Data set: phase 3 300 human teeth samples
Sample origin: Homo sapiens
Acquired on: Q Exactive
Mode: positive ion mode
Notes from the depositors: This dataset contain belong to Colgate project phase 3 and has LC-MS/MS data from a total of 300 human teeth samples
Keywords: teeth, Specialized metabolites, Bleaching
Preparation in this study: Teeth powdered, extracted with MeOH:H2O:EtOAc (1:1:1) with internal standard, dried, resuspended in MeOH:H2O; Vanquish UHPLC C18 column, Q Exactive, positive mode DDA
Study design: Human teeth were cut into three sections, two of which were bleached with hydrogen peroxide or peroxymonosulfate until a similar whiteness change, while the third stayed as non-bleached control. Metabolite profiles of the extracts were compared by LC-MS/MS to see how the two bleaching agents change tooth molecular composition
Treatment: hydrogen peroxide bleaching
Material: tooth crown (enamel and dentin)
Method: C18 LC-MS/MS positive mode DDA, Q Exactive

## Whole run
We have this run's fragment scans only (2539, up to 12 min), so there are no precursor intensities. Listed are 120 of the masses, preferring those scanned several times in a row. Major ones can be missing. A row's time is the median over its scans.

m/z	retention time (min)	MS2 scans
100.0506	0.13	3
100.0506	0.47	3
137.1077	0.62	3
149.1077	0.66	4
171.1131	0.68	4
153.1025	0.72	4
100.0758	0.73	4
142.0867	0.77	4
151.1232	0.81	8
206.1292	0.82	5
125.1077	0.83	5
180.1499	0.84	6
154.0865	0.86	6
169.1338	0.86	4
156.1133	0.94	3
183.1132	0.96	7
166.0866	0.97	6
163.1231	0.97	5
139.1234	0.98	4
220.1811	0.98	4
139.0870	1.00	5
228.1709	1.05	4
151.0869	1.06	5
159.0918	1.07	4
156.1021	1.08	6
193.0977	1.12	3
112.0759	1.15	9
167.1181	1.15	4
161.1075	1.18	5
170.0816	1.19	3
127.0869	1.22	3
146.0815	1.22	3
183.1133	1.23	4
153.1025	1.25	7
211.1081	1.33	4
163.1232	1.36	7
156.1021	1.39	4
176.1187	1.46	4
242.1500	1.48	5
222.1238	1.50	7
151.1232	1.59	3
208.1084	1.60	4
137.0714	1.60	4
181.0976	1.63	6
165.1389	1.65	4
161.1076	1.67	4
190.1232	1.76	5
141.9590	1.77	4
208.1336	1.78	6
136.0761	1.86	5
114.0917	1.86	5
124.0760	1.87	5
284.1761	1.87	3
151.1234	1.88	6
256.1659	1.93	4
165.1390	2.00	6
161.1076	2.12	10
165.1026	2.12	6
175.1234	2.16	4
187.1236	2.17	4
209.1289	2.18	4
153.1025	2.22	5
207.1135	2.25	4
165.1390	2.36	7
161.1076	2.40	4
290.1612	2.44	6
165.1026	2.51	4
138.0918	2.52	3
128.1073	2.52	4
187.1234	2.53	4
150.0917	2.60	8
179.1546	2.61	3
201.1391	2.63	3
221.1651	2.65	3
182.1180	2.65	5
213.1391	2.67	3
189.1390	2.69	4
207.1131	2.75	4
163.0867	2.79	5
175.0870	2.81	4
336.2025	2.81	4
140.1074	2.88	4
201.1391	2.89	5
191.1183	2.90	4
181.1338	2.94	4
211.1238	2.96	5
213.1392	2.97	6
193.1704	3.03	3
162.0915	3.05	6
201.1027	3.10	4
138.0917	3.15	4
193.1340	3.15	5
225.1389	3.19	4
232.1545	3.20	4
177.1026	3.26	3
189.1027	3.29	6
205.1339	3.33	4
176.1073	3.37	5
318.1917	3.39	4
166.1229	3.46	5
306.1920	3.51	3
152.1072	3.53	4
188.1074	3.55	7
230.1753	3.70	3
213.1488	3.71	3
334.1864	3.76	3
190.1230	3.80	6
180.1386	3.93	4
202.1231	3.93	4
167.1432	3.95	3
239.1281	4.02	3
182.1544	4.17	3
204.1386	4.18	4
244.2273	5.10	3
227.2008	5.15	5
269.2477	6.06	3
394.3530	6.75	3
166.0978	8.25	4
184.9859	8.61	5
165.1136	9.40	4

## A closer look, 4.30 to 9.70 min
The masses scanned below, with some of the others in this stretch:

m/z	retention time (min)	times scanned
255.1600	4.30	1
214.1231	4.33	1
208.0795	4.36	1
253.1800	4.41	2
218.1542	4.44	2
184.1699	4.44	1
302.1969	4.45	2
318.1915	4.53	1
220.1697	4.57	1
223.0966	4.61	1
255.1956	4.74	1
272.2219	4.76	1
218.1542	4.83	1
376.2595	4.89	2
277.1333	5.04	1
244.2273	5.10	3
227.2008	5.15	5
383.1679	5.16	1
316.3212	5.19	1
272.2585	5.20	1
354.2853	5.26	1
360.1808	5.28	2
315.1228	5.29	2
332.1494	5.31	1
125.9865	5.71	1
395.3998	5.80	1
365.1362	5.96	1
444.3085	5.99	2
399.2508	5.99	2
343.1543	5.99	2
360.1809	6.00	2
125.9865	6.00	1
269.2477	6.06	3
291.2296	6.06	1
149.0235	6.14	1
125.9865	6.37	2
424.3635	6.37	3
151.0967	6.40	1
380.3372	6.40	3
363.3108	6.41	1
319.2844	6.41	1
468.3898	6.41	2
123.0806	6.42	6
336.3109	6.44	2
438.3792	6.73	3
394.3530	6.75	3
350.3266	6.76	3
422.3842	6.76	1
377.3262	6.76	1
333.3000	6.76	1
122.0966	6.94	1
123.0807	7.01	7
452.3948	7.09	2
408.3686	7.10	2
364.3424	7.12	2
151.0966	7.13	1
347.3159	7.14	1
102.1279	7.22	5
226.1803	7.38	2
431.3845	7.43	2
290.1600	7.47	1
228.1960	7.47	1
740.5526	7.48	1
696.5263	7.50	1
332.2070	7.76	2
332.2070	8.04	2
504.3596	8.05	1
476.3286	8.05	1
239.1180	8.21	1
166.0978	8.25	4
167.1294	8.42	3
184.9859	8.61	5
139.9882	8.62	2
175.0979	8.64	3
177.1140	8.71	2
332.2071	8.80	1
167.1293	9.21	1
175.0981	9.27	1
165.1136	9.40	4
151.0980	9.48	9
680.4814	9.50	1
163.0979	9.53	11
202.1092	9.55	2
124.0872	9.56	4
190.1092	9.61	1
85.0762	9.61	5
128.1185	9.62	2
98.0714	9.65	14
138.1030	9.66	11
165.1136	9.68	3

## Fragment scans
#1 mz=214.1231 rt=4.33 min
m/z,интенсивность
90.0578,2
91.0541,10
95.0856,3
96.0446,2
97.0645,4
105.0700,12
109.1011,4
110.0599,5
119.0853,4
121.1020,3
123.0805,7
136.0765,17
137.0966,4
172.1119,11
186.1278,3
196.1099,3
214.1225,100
The ion is C14H16NO+.
Fragment ions:
- m/z 91.0541 C7H7+ loss of C7H9NO
- m/z 95.0856 C7H11+ loss of C7H5NO
- m/z 96.0446 C5H6NO+ loss of C9H10
- m/z 97.0645 C6H9O+ loss of C8H7N
- m/z 105.0700 C8H9+ loss of C6H7NO
- m/z 109.1011 C8H13+ loss of C6H3NO
- m/z 110.0599 C6H8NO+ loss of C8H8
- m/z 119.0853 C9H11+ loss of C5H5NO
- m/z 121.1020 C9H13+ loss of C5H3NO
- m/z 123.0805 C8H11O+ loss of C6H5N
- m/z 136.0765 C8H10NO+ loss of C6H6
- m/z 137.0966 C9H13O+ loss of C5H3N
- m/z 172.1119 C12H14N+ loss of C2H2O
- m/z 186.1278 C13H16N+ loss of CO
- m/z 214.1225 C14H16NO+ precursor

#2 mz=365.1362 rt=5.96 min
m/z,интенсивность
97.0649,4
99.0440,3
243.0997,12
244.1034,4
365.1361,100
The ion is C20H22NaO5+.
Fragment ions:
- m/z 97.0649 C6H9O+
- m/z 99.0440 C5H7O2+
- m/z 243.0997 C13H16NaO3+ loss of C7H6O2
- m/z 365.1361 C20H22NaO5+ precursor

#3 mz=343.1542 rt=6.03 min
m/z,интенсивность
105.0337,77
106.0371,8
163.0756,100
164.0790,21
Tentatively Di(propylene glycol) dibenzoate, CC(COCC(C)OC(=O)c1ccccc1)OC(=O)c1ccccc1 (C20H22O5, [M+H]+). Class: Benzene and substituted derivatives.
Candidates for C20H22O5 [M+H]+, with the chance of each:
- Di(propylene glycol) dibenzoate, CC(COCC(C)OC(=O)c1ccccc1)OC(=O)c1ccccc1 0.61
- 2-(2-benzoyloxypropoxy)propyl benzoate, CC(COC(=O)c1ccccc1)OCC(C)OC(=O)c1ccccc1 0.11
- 3-(3-benzoyloxypropoxy)propyl benzoate, O=C(OCCCOCCCOC(=O)c1ccccc1)c1ccccc1 0.10
- 2-(1-benzoyloxypropan-2-yloxy)propyl benzoate, CC(COC(=O)c1ccccc1)OC(C)COC(=O)c1ccccc1 0.09
- other 0.09
Fragment ions:
- m/z 105.0337 C7H5O+
- m/z 163.0756 C10H11O2+ loss of C10H12O3

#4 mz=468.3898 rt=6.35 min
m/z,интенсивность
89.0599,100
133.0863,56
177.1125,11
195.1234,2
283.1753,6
Likely formula C24H50O7 ([M+NH4]+, ion C24H54NO7+). Class: Organooxygen compounds.
Candidates for C24H50O7 [M+NH4]+, with the chance of each:
- Hexaethylene glycol monododecyl ether, CCCCCCCCCCCCOCCOCCOCCOCCOCCOCCO 0.15
- CCCCCCCCCCC(C)OCCOCCOCCOCCOCCOCCO (in silico) 0.05
- CCCCCCCC(CCCC)OCCOCCOCCOCCOCCOCCO 0.04
- other 0.76
Fragment ions:
- m/z 283.1753 C12H27O7+ loss of C12H27N

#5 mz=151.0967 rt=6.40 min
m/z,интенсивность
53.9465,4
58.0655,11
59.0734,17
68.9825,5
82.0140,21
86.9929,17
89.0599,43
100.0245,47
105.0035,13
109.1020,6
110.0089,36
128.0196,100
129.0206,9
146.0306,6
The ion is C6H15O4+. Possibly formed in the source. Much of the strong signal is not assigned to this ion.

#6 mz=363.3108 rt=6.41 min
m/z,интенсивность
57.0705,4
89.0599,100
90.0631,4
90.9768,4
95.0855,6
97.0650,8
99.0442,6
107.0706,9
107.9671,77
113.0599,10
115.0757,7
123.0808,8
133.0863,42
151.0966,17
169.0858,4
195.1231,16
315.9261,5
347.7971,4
[M+H]+ of C20H42O5; a weak lead is 3,6,9,12-Tetraoxatetracosan-1-ol, CCCCCCCCCCCCOCCOCCOCCOCCO or something close to it. Class: Organooxygen compounds.
Fragment ions:
- m/z 95.0855 C7H11+
- m/z 97.0650 C6H9O+
- m/z 99.0442 C5H7O2+
- m/z 107.0706 C4H11O3+
- m/z 113.0599 C6H9O2+
- m/z 115.0757 C6H11O2+
- m/z 123.0808 C8H11O+
- m/z 151.0966 C6H15O4+
- m/z 195.1231 C8H19O5+ loss of C12H24

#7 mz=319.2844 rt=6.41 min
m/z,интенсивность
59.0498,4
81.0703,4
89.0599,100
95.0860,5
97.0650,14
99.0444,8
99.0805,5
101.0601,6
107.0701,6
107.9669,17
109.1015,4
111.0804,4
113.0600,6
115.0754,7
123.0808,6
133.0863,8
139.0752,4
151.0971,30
[M+H]+ of C18H38O4; a weak lead is Triethylene Glycol Monododecyl Ether, CCCCCCCCCCCCOCCOCCOCCO or something close to it. Class: Organooxygen compounds.
Fragment ions:
- m/z 59.0498 C3H7O+
- m/z 81.0703 C6H9+
- m/z 95.0860 C7H11+
- m/z 97.0650 C6H9O+
- m/z 99.0444 C5H7O2+
- m/z 99.0805 C6H11O+
- m/z 101.0601 C5H9O2+
- m/z 107.0701 C4H11O3+
- m/z 109.1015 C8H13+
- m/z 111.0804 C7H11O+
- m/z 113.0600 C6H9O2+
- m/z 115.0754 C6H11O2+
- m/z 123.0808 C8H11O+
- m/z 151.0971 C6H15O4+ loss of C12H24

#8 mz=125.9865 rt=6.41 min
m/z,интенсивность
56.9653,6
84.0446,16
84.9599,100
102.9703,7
Reads as calcium adduct ion (CaC3H4NO2+).

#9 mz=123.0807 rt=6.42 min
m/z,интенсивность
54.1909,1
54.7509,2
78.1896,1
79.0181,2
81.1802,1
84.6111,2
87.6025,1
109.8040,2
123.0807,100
The ion is C8H11O+. This scan alone may not settle the call.

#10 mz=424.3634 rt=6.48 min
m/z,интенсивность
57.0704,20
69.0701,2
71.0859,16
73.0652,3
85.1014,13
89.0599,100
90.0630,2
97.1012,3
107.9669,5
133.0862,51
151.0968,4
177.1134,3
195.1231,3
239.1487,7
[M+NH4]+ of C22H46O6; a weak lead is Laureth-5, CCCCCCCCCCCCOCCOCCOCCOCCOCCO or something close to it. Class: Organooxygen compounds.
Fragment ions:
- m/z 57.0704 C4H9+
- m/z 71.0859 C5H11+
- m/z 85.1014 C6H13+
- m/z 239.1487 C10H23O6+ loss of C12H27N

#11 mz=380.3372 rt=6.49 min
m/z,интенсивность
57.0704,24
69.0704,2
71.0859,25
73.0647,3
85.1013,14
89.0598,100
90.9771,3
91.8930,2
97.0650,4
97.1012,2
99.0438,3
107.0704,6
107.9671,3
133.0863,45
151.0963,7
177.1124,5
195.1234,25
Appears at about the same time as scan 6, and the two masses fit one molecule, C20H42O5, as [M+H]+ there and [M+NH4]+ here. [M+NH4]+ of C20H42O5; probably 3,6,9,12-Tetraoxatetracosan-1-ol, CCCCCCCCCCCCOCCOCCOCCOCCO or a near isomer. Class: Organooxygen compounds.
Fragment ions:
- m/z 57.0704 C4H9+
- m/z 71.0859 C5H11+
- m/z 85.1013 C6H13+
- m/z 107.0704 C4H11O3+
- m/z 151.0963 C6H15O4+
- m/z 195.1234 C8H19O5+ loss of C12H27N

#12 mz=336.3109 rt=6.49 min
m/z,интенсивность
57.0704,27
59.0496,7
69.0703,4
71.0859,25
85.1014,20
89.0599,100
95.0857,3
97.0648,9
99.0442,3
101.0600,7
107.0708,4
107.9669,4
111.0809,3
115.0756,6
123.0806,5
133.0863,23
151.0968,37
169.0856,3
Comes out with scan 7, and together they fit one molecule, C18H38O4, as [M+H]+ there and [M+NH4]+ here. [M+NH4]+ of C18H38O4; probably Triethylene Glycol Monododecyl Ether, CCCCCCCCCCCCOCCOCCOCCO or a near isomer. Class: Organooxygen compounds.
Fragment ions:
- m/z 57.0704 C4H9+
- m/z 59.0496 C3H7O+
- m/z 71.0859 C5H11+
- m/z 85.1014 C6H13+
- m/z 97.0648 C6H9O+
- m/z 101.0600 C5H9O2+
- m/z 107.0708 C4H11O3+
- m/z 115.0756 C6H11O2+
- m/z 123.0806 C8H11O+
- m/z 151.0968 C6H15O4+ loss of C12H27N

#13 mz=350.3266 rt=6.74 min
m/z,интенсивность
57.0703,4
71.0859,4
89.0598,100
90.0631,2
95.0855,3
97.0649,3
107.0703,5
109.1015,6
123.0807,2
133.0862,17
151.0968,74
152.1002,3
[M+NH4]+ of C19H40O4; a weak lead is 2-[2-(2-tridecoxyethoxy)ethoxy]ethanol, CCCCCCCCCCCCCOCCOCCOCCO or something close to it.
Candidates for C19H40O4 [M+NH4]+, with the chance of each:
- 2-[2-(2-tridecoxyethoxy)ethoxy]ethanol, CCCCCCCCCCCCCOCCOCCOCCO 0.38
- 2-[2-(2-tridecan-2-yloxyethoxy)ethoxy]ethanol, CCCCCCCCCCCC(C)OCCOCCOCCO 0.05
- 2-[2-[2-(11-methyldodecoxy)ethoxy]ethoxy]ethanol, CC(C)CCCCCCCCCCOCCOCCOCCO 0.04
- other 0.53
Fragment ions:
- m/z 57.0703 C4H9+
- m/z 107.0703 C4H11O3+
- m/z 109.1015 C8H13+
- m/z 151.0968 C6H15O4+ loss of C13H29N

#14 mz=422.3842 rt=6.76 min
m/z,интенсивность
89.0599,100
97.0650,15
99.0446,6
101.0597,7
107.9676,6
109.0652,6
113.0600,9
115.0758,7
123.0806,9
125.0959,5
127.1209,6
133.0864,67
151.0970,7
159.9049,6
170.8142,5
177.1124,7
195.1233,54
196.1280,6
Likely formula C23H48O5 ([M+NH4]+, ion C23H52NO5+).
Candidates for C23H48O5 [M+NH4]+, with the chance of each:
- 2-[2-[2-(2-pentadecoxyethoxy)ethoxy]ethoxy]ethanol, CCCCCCCCCCCCCCCOCCOCCOCCOCCO 0.48
- other 0.52
Fragment ions:
- m/z 97.0650 C6H9O+
- m/z 99.0446 C5H7O2+
- m/z 101.0597 C5H9O2+
- m/z 109.0652 C7H9O+
- m/z 113.0600 C6H9O2+
- m/z 115.0758 C6H11O2+
- m/z 123.0806 C8H11O+
- m/z 125.0959 C8H13O+
- m/z 151.0970 C6H15O4+
- m/z 195.1233 C8H19O5+

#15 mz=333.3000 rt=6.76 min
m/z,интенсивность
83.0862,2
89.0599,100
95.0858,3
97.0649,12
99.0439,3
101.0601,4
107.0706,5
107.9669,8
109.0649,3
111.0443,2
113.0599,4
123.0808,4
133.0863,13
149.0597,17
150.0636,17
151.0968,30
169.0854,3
Comes out with scan 13, and together they fit one molecule, C19H40O4, as [M+NH4]+ there and [M+H]+ here. [M+H]+ of C19H40O4; a weak lead is 2-[2-(2-tridecoxyethoxy)ethoxy]ethanol, CCCCCCCCCCCCCOCCOCCOCCO or something close to it. Class: Organooxygen compounds.
Fragment ions:
- m/z 97.0649 C6H9O+
- m/z 107.0706 C4H11O3+
- m/z 113.0599 C6H9O2+
- m/z 151.0968 C6H15O4+ loss of C13H26

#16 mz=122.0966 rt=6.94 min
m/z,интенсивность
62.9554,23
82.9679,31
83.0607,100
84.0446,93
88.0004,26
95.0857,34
Ion formula probably C8H12N+. This scan alone may not settle the call. Much of the strong signal is not assigned to this ion.

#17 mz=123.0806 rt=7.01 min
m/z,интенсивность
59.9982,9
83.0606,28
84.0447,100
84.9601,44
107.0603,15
Ion formula probably C8H11O+. This scan alone may not settle the call. Much of the strong signal is not assigned to this ion.

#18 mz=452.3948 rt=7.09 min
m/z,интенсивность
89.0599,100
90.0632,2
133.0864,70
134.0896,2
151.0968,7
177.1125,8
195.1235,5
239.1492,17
[M+NH4]+ of C24H50O6; probably CCCCCCCCCCCCCCOCCOCCOCCOCCOCCO or a near isomer. Class: Organooxygen compounds.
Fragment ions:
- m/z 151.0968 C6H15O4+
- m/z 195.1235 C8H19O5+
- m/z 239.1492 C10H23O6+

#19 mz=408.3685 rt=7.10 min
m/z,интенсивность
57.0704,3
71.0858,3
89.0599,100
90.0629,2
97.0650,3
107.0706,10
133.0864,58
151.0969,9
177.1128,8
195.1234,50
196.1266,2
[M+NH4]+ of C22H46O5; a weak lead is 2-[2-[2-(2-tetradecoxyethoxy)ethoxy]ethoxy]ethanol, CCCCCCCCCCCCCCOCCOCCOCCOCCO or something close to it. Class: Organooxygen compounds.
Fragment ions:
- m/z 107.0706 C4H11O3+
- m/z 151.0969 C6H15O4+
- m/z 195.1234 C8H19O5+

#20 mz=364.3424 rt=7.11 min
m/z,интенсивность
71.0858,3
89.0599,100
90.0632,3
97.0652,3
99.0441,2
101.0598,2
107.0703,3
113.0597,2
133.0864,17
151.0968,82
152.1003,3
[M+NH4]+ of C20H42O4; a weak lead is 2-[2-(2-tetradecoxyethoxy)ethoxy]ethanol, CCCCCCCCCCCCCCOCCOCCOCCO or something close to it. Class: Organooxygen compounds.
Fragment ions:
- m/z 151.0968 C6H15O4+

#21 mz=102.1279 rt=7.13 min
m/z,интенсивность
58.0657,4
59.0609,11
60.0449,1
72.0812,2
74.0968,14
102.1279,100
Likely Triethylamine, CCN(CC)CC (C6H15N, [M+H]+). Class: Organonitrogen compounds.
Candidates for C6H15N [M+H]+, with the chance of each:
- Triethylamine, CCN(CC)CC 0.72
- other 0.28
Fragment ions:
- m/z 58.0657 C3H8N+ loss of C3H8
- m/z 72.0812 C4H10N+ loss of C2H6
- m/z 74.0968 C4H12N+ loss of C2H4
- m/z 102.1279 C6H16N+ precursor

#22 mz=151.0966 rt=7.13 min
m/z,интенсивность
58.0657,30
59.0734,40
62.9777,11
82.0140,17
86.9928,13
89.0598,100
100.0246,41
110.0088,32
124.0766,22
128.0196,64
Likely Triethylene glycol, OCCOCCOCCO (C6H14O4, [M+H]+). Much of the strong signal is not assigned to this ion.

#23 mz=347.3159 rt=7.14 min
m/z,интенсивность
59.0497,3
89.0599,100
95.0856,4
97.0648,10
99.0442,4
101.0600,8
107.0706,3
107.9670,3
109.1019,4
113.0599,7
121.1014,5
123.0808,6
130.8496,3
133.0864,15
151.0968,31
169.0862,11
Elutes with scan 20, and the two masses fit one molecule, C20H42O4, as [M+NH4]+ there and [M+H]+ here. [M+H]+ of C20H42O4; a weak lead is 2-[2-(2-tetradecoxyethoxy)ethoxy]ethanol, CCCCCCCCCCCCCCOCCOCCOCCO or something close to it. Class: Organooxygen compounds.
Fragment ions:
- m/z 97.0648 C6H9O+
- m/z 101.0600 C5H9O2+
- m/z 109.1019 C8H13+
- m/z 113.0599 C6H9O2+
- m/z 121.1014 C9H13+
- m/z 123.0808 C8H11O+
- m/z 151.0968 C6H15O4+ loss of C14H28

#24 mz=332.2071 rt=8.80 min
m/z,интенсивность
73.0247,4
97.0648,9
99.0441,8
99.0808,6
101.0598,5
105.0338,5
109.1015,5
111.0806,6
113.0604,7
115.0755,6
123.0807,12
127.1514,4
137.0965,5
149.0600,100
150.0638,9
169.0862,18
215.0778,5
Level 4: C16H30NO6+.
Fragment ions:
- m/z 97.0648 C6H9O+
- m/z 99.0441 C5H7O2+
- m/z 99.0808 C6H11O+
- m/z 101.0598 C5H9O2+
- m/z 105.0338 C7H5O+
- m/z 109.1015 C8H13+
- m/z 111.0806 C7H11O+
- m/z 113.0604 C6H9O2+
- m/z 115.0755 C6H11O2+
- m/z 123.0807 C8H11O+
- m/z 137.0965 C9H13O+ loss of C7H17NO5
- m/z 149.0600 C9H9O2+
- m/z 169.0862 C9H13O3+ loss of C7H17NO3

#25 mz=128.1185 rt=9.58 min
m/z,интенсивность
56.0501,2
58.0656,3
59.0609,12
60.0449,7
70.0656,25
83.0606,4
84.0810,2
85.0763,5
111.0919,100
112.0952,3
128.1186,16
The ion is C6H14N3+.
Candidates for C6H13N3 [M+H]+, with the chance of each:
- 2-(2-methyl-4,5-dihydroimidazol-1-yl)ethanamine, CC1=NCCN1CCN 0.10
- other 0.90
Fragment ions:
- m/z 59.0609 C2H7N2+ loss of C4H7N
- m/z 70.0656 C4H8N+ loss of C2H6N2
- m/z 83.0606 C4H7N2+ loss of C2H7N
- m/z 85.0763 C4H9N2+ loss of C2H5N
- m/z 111.0919 C6H11N2+ loss of NH3
- m/z 128.1186 C6H14N3+ precursor

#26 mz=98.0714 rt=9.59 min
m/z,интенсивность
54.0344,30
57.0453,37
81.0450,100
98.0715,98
The ion is C4H8N3+.
Fragment ions:
- m/z 54.0344 C3H4N+ loss of CH4N2
- m/z 57.0453 C2H5N2+ loss of C2H3N
- m/z 81.0450 C4H5N2+ loss of NH3
- m/z 98.0715 C4H8N3+ precursor

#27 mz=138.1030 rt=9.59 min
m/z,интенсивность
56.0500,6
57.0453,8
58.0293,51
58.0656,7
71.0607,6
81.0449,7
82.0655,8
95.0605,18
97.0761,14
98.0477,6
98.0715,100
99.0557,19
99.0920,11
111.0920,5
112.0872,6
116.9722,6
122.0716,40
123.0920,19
The ion is C7H12N3+.
Fragment ions:
- m/z 56.0500 C3H6N+ loss of C4H6N2
- m/z 57.0453 C2H5N2+ loss of C5H7N
- m/z 58.0656 C3H8N+ loss of C4H4N2
- m/z 71.0607 C3H7N2+ loss of C4H5N
- m/z 81.0449 C4H5N2+ loss of C3H7N
- m/z 82.0655 C5H8N+ loss of C2H4N2
- m/z 95.0605 C5H7N2+ loss of C2H5N
- m/z 97.0761 C5H9N2+ loss of C2H3N
- m/z 98.0715 C4H8N3+ loss of C3H4
- m/z 99.0920 C5H11N2+ loss of C2HN
- m/z 111.0920 C6H11N2+ loss of HCN
- m/z 112.0872 C5H10N3+ loss of C2H2
- m/z 122.0716 C6H8N3+ loss of CH4

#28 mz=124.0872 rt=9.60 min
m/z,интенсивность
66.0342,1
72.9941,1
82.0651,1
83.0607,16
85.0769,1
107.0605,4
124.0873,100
The ion is C6H10N3+.
Fragment ions:
- m/z 66.0342 C4H4N+ loss of C2H6N2
- m/z 82.0651 C5H8N+ loss of CH2N2
- m/z 83.0607 C4H7N2+ loss of C2H3N
- m/z 85.0769 C4H9N2+ loss of C2HN
- m/z 107.0605 C6H7N2+ loss of NH3
- m/z 124.0873 C6H10N3+ precursor

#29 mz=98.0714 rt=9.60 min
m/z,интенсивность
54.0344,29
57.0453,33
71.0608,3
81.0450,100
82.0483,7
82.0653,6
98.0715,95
The ion is C4H8N3+.
Fragment ions:
- m/z 54.0344 C3H4N+ loss of CH4N2
- m/z 57.0453 C2H5N2+ loss of C2H3N
- m/z 81.0450 C4H5N2+ loss of NH3
- m/z 98.0715 C4H8N3+ precursor

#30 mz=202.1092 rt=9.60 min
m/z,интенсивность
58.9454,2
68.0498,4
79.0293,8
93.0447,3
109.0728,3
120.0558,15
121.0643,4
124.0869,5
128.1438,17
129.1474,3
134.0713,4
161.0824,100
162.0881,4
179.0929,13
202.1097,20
The ion is C10H12N5+.
Fragment ions:
- m/z 68.0498 C4H6N+ loss of C6H6N4
- m/z 79.0293 C4H3N2+ loss of C6H9N3
- m/z 120.0558 C6H6N3+ loss of C4H6N2
- m/z 124.0869 C6H10N3+ loss of C4H2N2
- m/z 134.0713 C7H8N3+ loss of C3H4N2
- m/z 161.0824 C8H9N4+ loss of C2H3N
- m/z 202.1097 C10H12N5+ precursor

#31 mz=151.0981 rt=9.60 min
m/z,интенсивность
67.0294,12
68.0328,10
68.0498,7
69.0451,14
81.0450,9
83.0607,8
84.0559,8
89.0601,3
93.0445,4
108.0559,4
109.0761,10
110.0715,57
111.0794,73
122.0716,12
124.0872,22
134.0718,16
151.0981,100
The ion is C7H11N4+.
Fragment ions:
- m/z 67.0294 C3H3N2+ loss of C4H8N2
- m/z 68.0498 C4H6N+ loss of C3H5N3
- m/z 69.0451 C3H5N2+ loss of C4H6N2
- m/z 81.0450 C4H5N2+ loss of C3H6N2
- m/z 83.0607 C4H7N2+ loss of C3H4N2
- m/z 84.0559 C3H6N3+ loss of C4H5N
- m/z 93.0445 C5H5N2+ loss of C2H6N2
- m/z 108.0559 C5H6N3+ loss of C2H5N
- m/z 109.0761 C6H9N2+ loss of CH2N2
- m/z 110.0715 C5H8N3+ loss of C2H3N
- m/z 122.0716 C6H8N3+ loss of CH3N
- m/z 124.0872 C6H10N3+ loss of HCN
- m/z 134.0718 C7H8N3+ loss of NH3
- m/z 151.0981 C7H11N4+ precursor

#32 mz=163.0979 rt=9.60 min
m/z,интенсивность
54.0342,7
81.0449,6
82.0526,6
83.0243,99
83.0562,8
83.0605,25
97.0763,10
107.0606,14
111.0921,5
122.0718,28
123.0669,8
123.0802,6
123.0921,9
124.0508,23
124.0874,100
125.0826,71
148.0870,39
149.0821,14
The ion is C8H11N4+.
Fragment ions:
- m/z 54.0342 C3H4N+ loss of C5H7N3
- m/z 81.0449 C4H5N2+ loss of C4H6N2
- m/z 83.0605 C4H7N2+ loss of C4H4N2
- m/z 97.0763 C5H9N2+ loss of C3H2N2
- m/z 107.0606 C6H7N2+ loss of C2H4N2
- m/z 122.0718 C6H8N3+ loss of C2H3N
- m/z 123.0669 C5H7N4+ loss of C3H4
- m/z 123.0921 C7H11N2+ loss of CN2
- m/z 124.0874 C6H10N3+ loss of C2HN
- m/z 125.0826 C5H9N4+ loss of C3H2
- m/z 149.0821 C7H9N4+ loss of CH2

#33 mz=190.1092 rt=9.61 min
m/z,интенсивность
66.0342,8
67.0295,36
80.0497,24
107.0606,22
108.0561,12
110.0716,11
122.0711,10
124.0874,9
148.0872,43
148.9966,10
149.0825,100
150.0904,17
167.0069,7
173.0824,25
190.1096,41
The ion is C9H12N5+.
Fragment ions:
- m/z 66.0342 C4H4N+ loss of C5H8N4
- m/z 67.0295 C3H3N2+ loss of C6H9N3
- m/z 80.0497 C5H6N+ loss of C4H6N4
- m/z 107.0606 C6H7N2+ loss of C3H5N3
- m/z 108.0561 C5H6N3+ loss of C4H6N2
- m/z 110.0716 C5H8N3+ loss of C4H4N2
- m/z 122.0711 C6H8N3+ loss of C3H4N2
- m/z 124.0874 C6H10N3+ loss of C3H2N2
- m/z 148.0872 C8H10N3+ loss of CH2N2
- m/z 149.0825 C7H9N4+ loss of C2H3N
- m/z 150.0904 C7H10N4+•
- m/z 173.0824 C9H9N4+ loss of NH3
- m/z 190.1096 C9H12N5+ precursor

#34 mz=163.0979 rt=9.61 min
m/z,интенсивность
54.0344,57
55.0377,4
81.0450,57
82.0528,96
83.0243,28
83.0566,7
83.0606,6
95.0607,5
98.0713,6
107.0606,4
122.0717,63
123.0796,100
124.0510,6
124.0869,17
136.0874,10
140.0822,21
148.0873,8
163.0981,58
The ion is C8H11N4+.
Fragment ions:
- m/z 54.0344 C3H4N+ loss of C5H7N3
- m/z 81.0450 C4H5N2+ loss of C4H6N2
- m/z 83.0606 C4H7N2+ loss of C4H4N2
- m/z 95.0607 C5H7N2+ loss of C3H4N2
- m/z 98.0713 C4H8N3+ loss of C4H3N
- m/z 107.0606 C6H7N2+ loss of C2H4N2
- m/z 122.0717 C6H8N3+ loss of C2H3N
- m/z 123.0796 C6H9N3+•
- m/z 124.0869 C6H10N3+ loss of C2HN
- m/z 136.0874 C7H10N3+ loss of HCN
- m/z 163.0981 C8H11N4+ precursor

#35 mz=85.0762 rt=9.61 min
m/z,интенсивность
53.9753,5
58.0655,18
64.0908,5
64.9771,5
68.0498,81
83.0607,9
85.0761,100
The ion is C4H9N2+.
Fragment ions:
- m/z 58.0655 C3H8N+ loss of HCN
- m/z 68.0498 C4H6N+ loss of NH3
- m/z 85.0761 C4H9N2+ precursor

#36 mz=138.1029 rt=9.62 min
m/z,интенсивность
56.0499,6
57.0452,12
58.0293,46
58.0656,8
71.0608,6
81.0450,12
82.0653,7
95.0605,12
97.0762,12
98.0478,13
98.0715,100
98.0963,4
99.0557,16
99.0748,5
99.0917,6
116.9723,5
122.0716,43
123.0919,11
The ion is C7H12N3+.
Fragment ions:
- m/z 56.0499 C3H6N+ loss of C4H6N2
- m/z 57.0452 C2H5N2+ loss of C5H7N
- m/z 58.0656 C3H8N+ loss of C4H4N2
- m/z 71.0608 C3H7N2+ loss of C4H5N
- m/z 81.0450 C4H5N2+ loss of C3H7N
- m/z 82.0653 C5H8N+ loss of C2H4N2
- m/z 95.0605 C5H7N2+ loss of C2H5N
- m/z 97.0762 C5H9N2+ loss of C2H3N
- m/z 98.0715 C4H8N3+ loss of C3H4
- m/z 98.0963 C6H12N+ loss of CN2
- m/z 99.0917 C5H11N2+ loss of C2HN
- m/z 122.0716 C6H8N3+ loss of CH4

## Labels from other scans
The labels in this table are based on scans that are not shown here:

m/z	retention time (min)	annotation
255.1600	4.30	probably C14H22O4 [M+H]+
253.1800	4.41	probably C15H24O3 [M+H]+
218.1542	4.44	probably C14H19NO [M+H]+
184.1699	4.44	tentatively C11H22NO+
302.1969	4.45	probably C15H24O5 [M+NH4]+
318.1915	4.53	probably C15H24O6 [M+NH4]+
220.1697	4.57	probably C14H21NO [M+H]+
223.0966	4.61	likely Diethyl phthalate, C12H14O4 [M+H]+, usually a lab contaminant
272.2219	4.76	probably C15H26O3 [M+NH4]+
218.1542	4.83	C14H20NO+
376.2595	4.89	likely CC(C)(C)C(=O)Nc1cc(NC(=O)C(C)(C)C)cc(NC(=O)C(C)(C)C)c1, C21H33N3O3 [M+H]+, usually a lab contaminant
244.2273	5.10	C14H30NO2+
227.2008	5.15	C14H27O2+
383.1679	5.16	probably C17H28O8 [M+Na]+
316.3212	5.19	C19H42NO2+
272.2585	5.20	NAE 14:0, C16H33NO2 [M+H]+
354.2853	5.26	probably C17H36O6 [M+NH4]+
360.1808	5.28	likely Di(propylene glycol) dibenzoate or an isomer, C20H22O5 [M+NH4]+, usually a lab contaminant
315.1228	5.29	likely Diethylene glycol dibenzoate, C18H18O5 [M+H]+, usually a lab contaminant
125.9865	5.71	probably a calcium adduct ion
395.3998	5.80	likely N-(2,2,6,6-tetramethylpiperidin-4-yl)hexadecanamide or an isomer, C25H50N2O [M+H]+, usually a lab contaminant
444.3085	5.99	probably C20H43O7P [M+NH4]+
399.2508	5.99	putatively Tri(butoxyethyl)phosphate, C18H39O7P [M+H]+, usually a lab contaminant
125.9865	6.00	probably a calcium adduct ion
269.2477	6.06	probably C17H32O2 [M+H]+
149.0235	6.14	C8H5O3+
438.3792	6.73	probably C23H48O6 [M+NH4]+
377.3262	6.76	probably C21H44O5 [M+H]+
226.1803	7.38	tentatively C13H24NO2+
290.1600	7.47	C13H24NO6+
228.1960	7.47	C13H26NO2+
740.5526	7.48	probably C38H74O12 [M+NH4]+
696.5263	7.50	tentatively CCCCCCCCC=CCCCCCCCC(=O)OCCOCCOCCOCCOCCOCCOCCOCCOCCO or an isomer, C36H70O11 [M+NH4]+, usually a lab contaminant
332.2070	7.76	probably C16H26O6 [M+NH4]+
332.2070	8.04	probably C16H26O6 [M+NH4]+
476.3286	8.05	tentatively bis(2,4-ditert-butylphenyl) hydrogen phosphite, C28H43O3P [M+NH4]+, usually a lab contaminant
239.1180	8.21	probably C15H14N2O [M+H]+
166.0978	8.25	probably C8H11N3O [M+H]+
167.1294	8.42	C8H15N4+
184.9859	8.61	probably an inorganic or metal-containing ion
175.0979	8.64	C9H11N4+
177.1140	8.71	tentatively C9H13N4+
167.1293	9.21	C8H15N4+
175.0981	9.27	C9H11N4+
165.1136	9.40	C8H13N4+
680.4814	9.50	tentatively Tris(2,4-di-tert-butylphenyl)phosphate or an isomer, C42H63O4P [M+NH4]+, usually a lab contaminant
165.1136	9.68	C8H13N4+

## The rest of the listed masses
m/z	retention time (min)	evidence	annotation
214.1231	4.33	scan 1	C14H16NO+
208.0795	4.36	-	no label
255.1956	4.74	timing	probably [M+H]+ of the molecule that gives 272.2219 (C15H26O3)
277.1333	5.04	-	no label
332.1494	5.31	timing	probably [M+NH4]+ of the molecule that gives 315.1228 (likely Diethylene glycol dibenzoate), usually a lab contaminant
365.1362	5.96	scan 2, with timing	probably [M+Na]+ of the molecule that gives 343.1543 (tentatively Di(propylene glycol) dibenzoate), usually a lab contaminant
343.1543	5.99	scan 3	tentatively Di(propylene glycol) dibenzoate, C20H22O5 [M+H]+, usually a lab contaminant
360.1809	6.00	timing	probably [M+NH4]+ of the molecule that gives 343.1543 (tentatively Di(propylene glycol) dibenzoate), usually a lab contaminant
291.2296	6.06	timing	probably [M+Na]+ of the molecule that gives 269.2477 (C17H32O2)
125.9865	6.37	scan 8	probably a calcium adduct ion
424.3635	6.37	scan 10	tentatively Laureth-5 or an isomer, C22H46O6 [M+NH4]+, usually a lab contaminant
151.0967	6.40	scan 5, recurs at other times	probably C6H15O4+ (the spectrum may be mixed) (perhaps background, or a peak's tail)
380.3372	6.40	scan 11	likely 3,6,9,12-Tetraoxatetracosan-1-ol or an isomer, C20H42O5 [M+NH4]+, usually a lab contaminant
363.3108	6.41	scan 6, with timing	probably [M+H]+ of the molecule that gives 380.3372 (likely 3,6,9,12-Tetraoxatetracosan-1-ol or an isomer), usually a lab contaminant
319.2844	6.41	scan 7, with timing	probably [M+H]+ of the molecule that gives 336.3109 (likely Triethylene Glycol Monododecyl Ether or an isomer), usually a lab contaminant
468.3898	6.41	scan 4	probably C24H50O7 [M+NH4]+
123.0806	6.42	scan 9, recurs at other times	probably C8H11O+ (perhaps background, or a peak's tail)
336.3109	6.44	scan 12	likely Triethylene Glycol Monododecyl Ether or an isomer, C18H38O4 [M+NH4]+, usually a lab contaminant
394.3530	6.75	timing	probably [M+NH4]+ of the molecule that gives 377.3262 (C21H44O5)
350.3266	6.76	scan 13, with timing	probably [M+NH4]+ of the molecule that gives 333.3000 (tentatively 2-[2-(2-tridecoxyethoxy)ethoxy]ethanol or an isomer), usually a lab contaminant
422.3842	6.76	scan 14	probably C23H48O5 [M+NH4]+
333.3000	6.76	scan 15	tentatively 2-[2-(2-tridecoxyethoxy)ethoxy]ethanol or an isomer, C19H40O4 [M+H]+, usually a lab contaminant
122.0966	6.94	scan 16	tentatively C8H12N+ (the spectrum may be mixed)
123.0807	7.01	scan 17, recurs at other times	tentatively C8H11O+ (the spectrum may be mixed) (perhaps background, or a peak's tail)
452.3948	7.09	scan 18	likely CCCCCCCCCCCCCCOCCOCCOCCOCCOCCO or an isomer, C24H50O6 [M+NH4]+, usually a lab contaminant
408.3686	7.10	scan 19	tentatively 2-[2-[2-(2-tetradecoxyethoxy)ethoxy]ethoxy]ethanol or an isomer, C22H46O5 [M+NH4]+, usually a lab contaminant
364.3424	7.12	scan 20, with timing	probably [M+NH4]+ of the molecule that gives 347.3159 (tentatively 2-[2-(2-tetradecoxyethoxy)ethoxy]ethanol or an isomer), usually a lab contaminant
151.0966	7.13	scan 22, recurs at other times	likely Triethylene glycol, C6H14O4 [M+H]+ (the spectrum may be mixed), usually a lab contaminant (perhaps background, or a peak's tail)
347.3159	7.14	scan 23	tentatively 2-[2-(2-tetradecoxyethoxy)ethoxy]ethanol or an isomer, C20H42O4 [M+H]+, usually a lab contaminant
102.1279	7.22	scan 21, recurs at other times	likely Triethylamine, C6H15N [M+H]+, usually a lab contaminant (perhaps background, or a peak's tail)
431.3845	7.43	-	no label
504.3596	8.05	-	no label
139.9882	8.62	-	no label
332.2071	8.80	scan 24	C16H30NO6+
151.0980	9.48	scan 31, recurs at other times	C7H11N4+ (perhaps background, or a peak's tail)
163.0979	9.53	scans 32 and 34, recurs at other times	C8H11N4+ (perhaps background, or a peak's tail)
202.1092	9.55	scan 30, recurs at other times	C10H12N5+ (perhaps background, or a peak's tail)
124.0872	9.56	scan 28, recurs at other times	C6H10N3+ (perhaps background, or a peak's tail)
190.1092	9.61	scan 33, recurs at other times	C9H12N5+ (perhaps background, or a peak's tail)
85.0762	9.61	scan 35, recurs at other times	C4H9N2+ (perhaps background, or a peak's tail)
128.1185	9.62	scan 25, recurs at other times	C6H14N3+ (perhaps background, or a peak's tail)
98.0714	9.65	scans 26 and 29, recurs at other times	C4H8N3+ (perhaps background, or a peak's tail)
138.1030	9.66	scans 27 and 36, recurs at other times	C7H12N3+ (perhaps background, or a peak's tail)

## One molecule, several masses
- At 4.76 min, 2 masses probably come from one molecule, C15H26O3: 272.2219 [M+NH4]+ and 255.1956 [M+H]+.
- At 5.29 min, 2 masses probably come from one molecule, likely Diethylene glycol dibenzoate (C18H18O5), usually a lab contaminant: 315.1228 [M+H]+ and 332.1494 [M+NH4]+.
- At 5.99 min, 3 masses probably come from one molecule, tentatively Di(propylene glycol) dibenzoate (C20H22O5), usually a lab contaminant: 343.1543 [M+H]+, 365.1362 [M+Na]+ and 360.1809 [M+NH4]+.
- At 6.06 min, 2 masses probably come from one molecule, C17H32O2: 269.2477 [M+H]+ and 291.2296 [M+Na]+.
- At 6.40 min, 2 masses probably come from one molecule, likely 3,6,9,12-Tetraoxatetracosan-1-ol or an isomer (C20H42O5), usually a lab contaminant: 380.3372 [M+NH4]+ and 363.3108 [M+H]+.
- At 6.44 min, 2 masses probably come from one molecule, likely Triethylene Glycol Monododecyl Ether or an isomer (C18H38O4), usually a lab contaminant: 336.3109 [M+NH4]+ and 319.2844 [M+H]+.
- At 6.76 min, 2 masses probably come from one molecule, C21H44O5: 377.3262 [M+H]+ and 394.3530 [M+NH4]+.
- At 6.76 min, 2 masses probably come from one molecule, tentatively 2-[2-(2-tridecoxyethoxy)ethoxy]ethanol or an isomer (C19H40O4), usually a lab contaminant: 333.3000 [M+H]+ and 350.3266 [M+NH4]+.
- At 7.14 min, 2 masses probably come from one molecule, tentatively 2-[2-(2-tetradecoxyethoxy)ethoxy]ethanol or an isomer (C20H42O4), usually a lab contaminant: 347.3159 [M+H]+ and 364.3424 [M+NH4]+.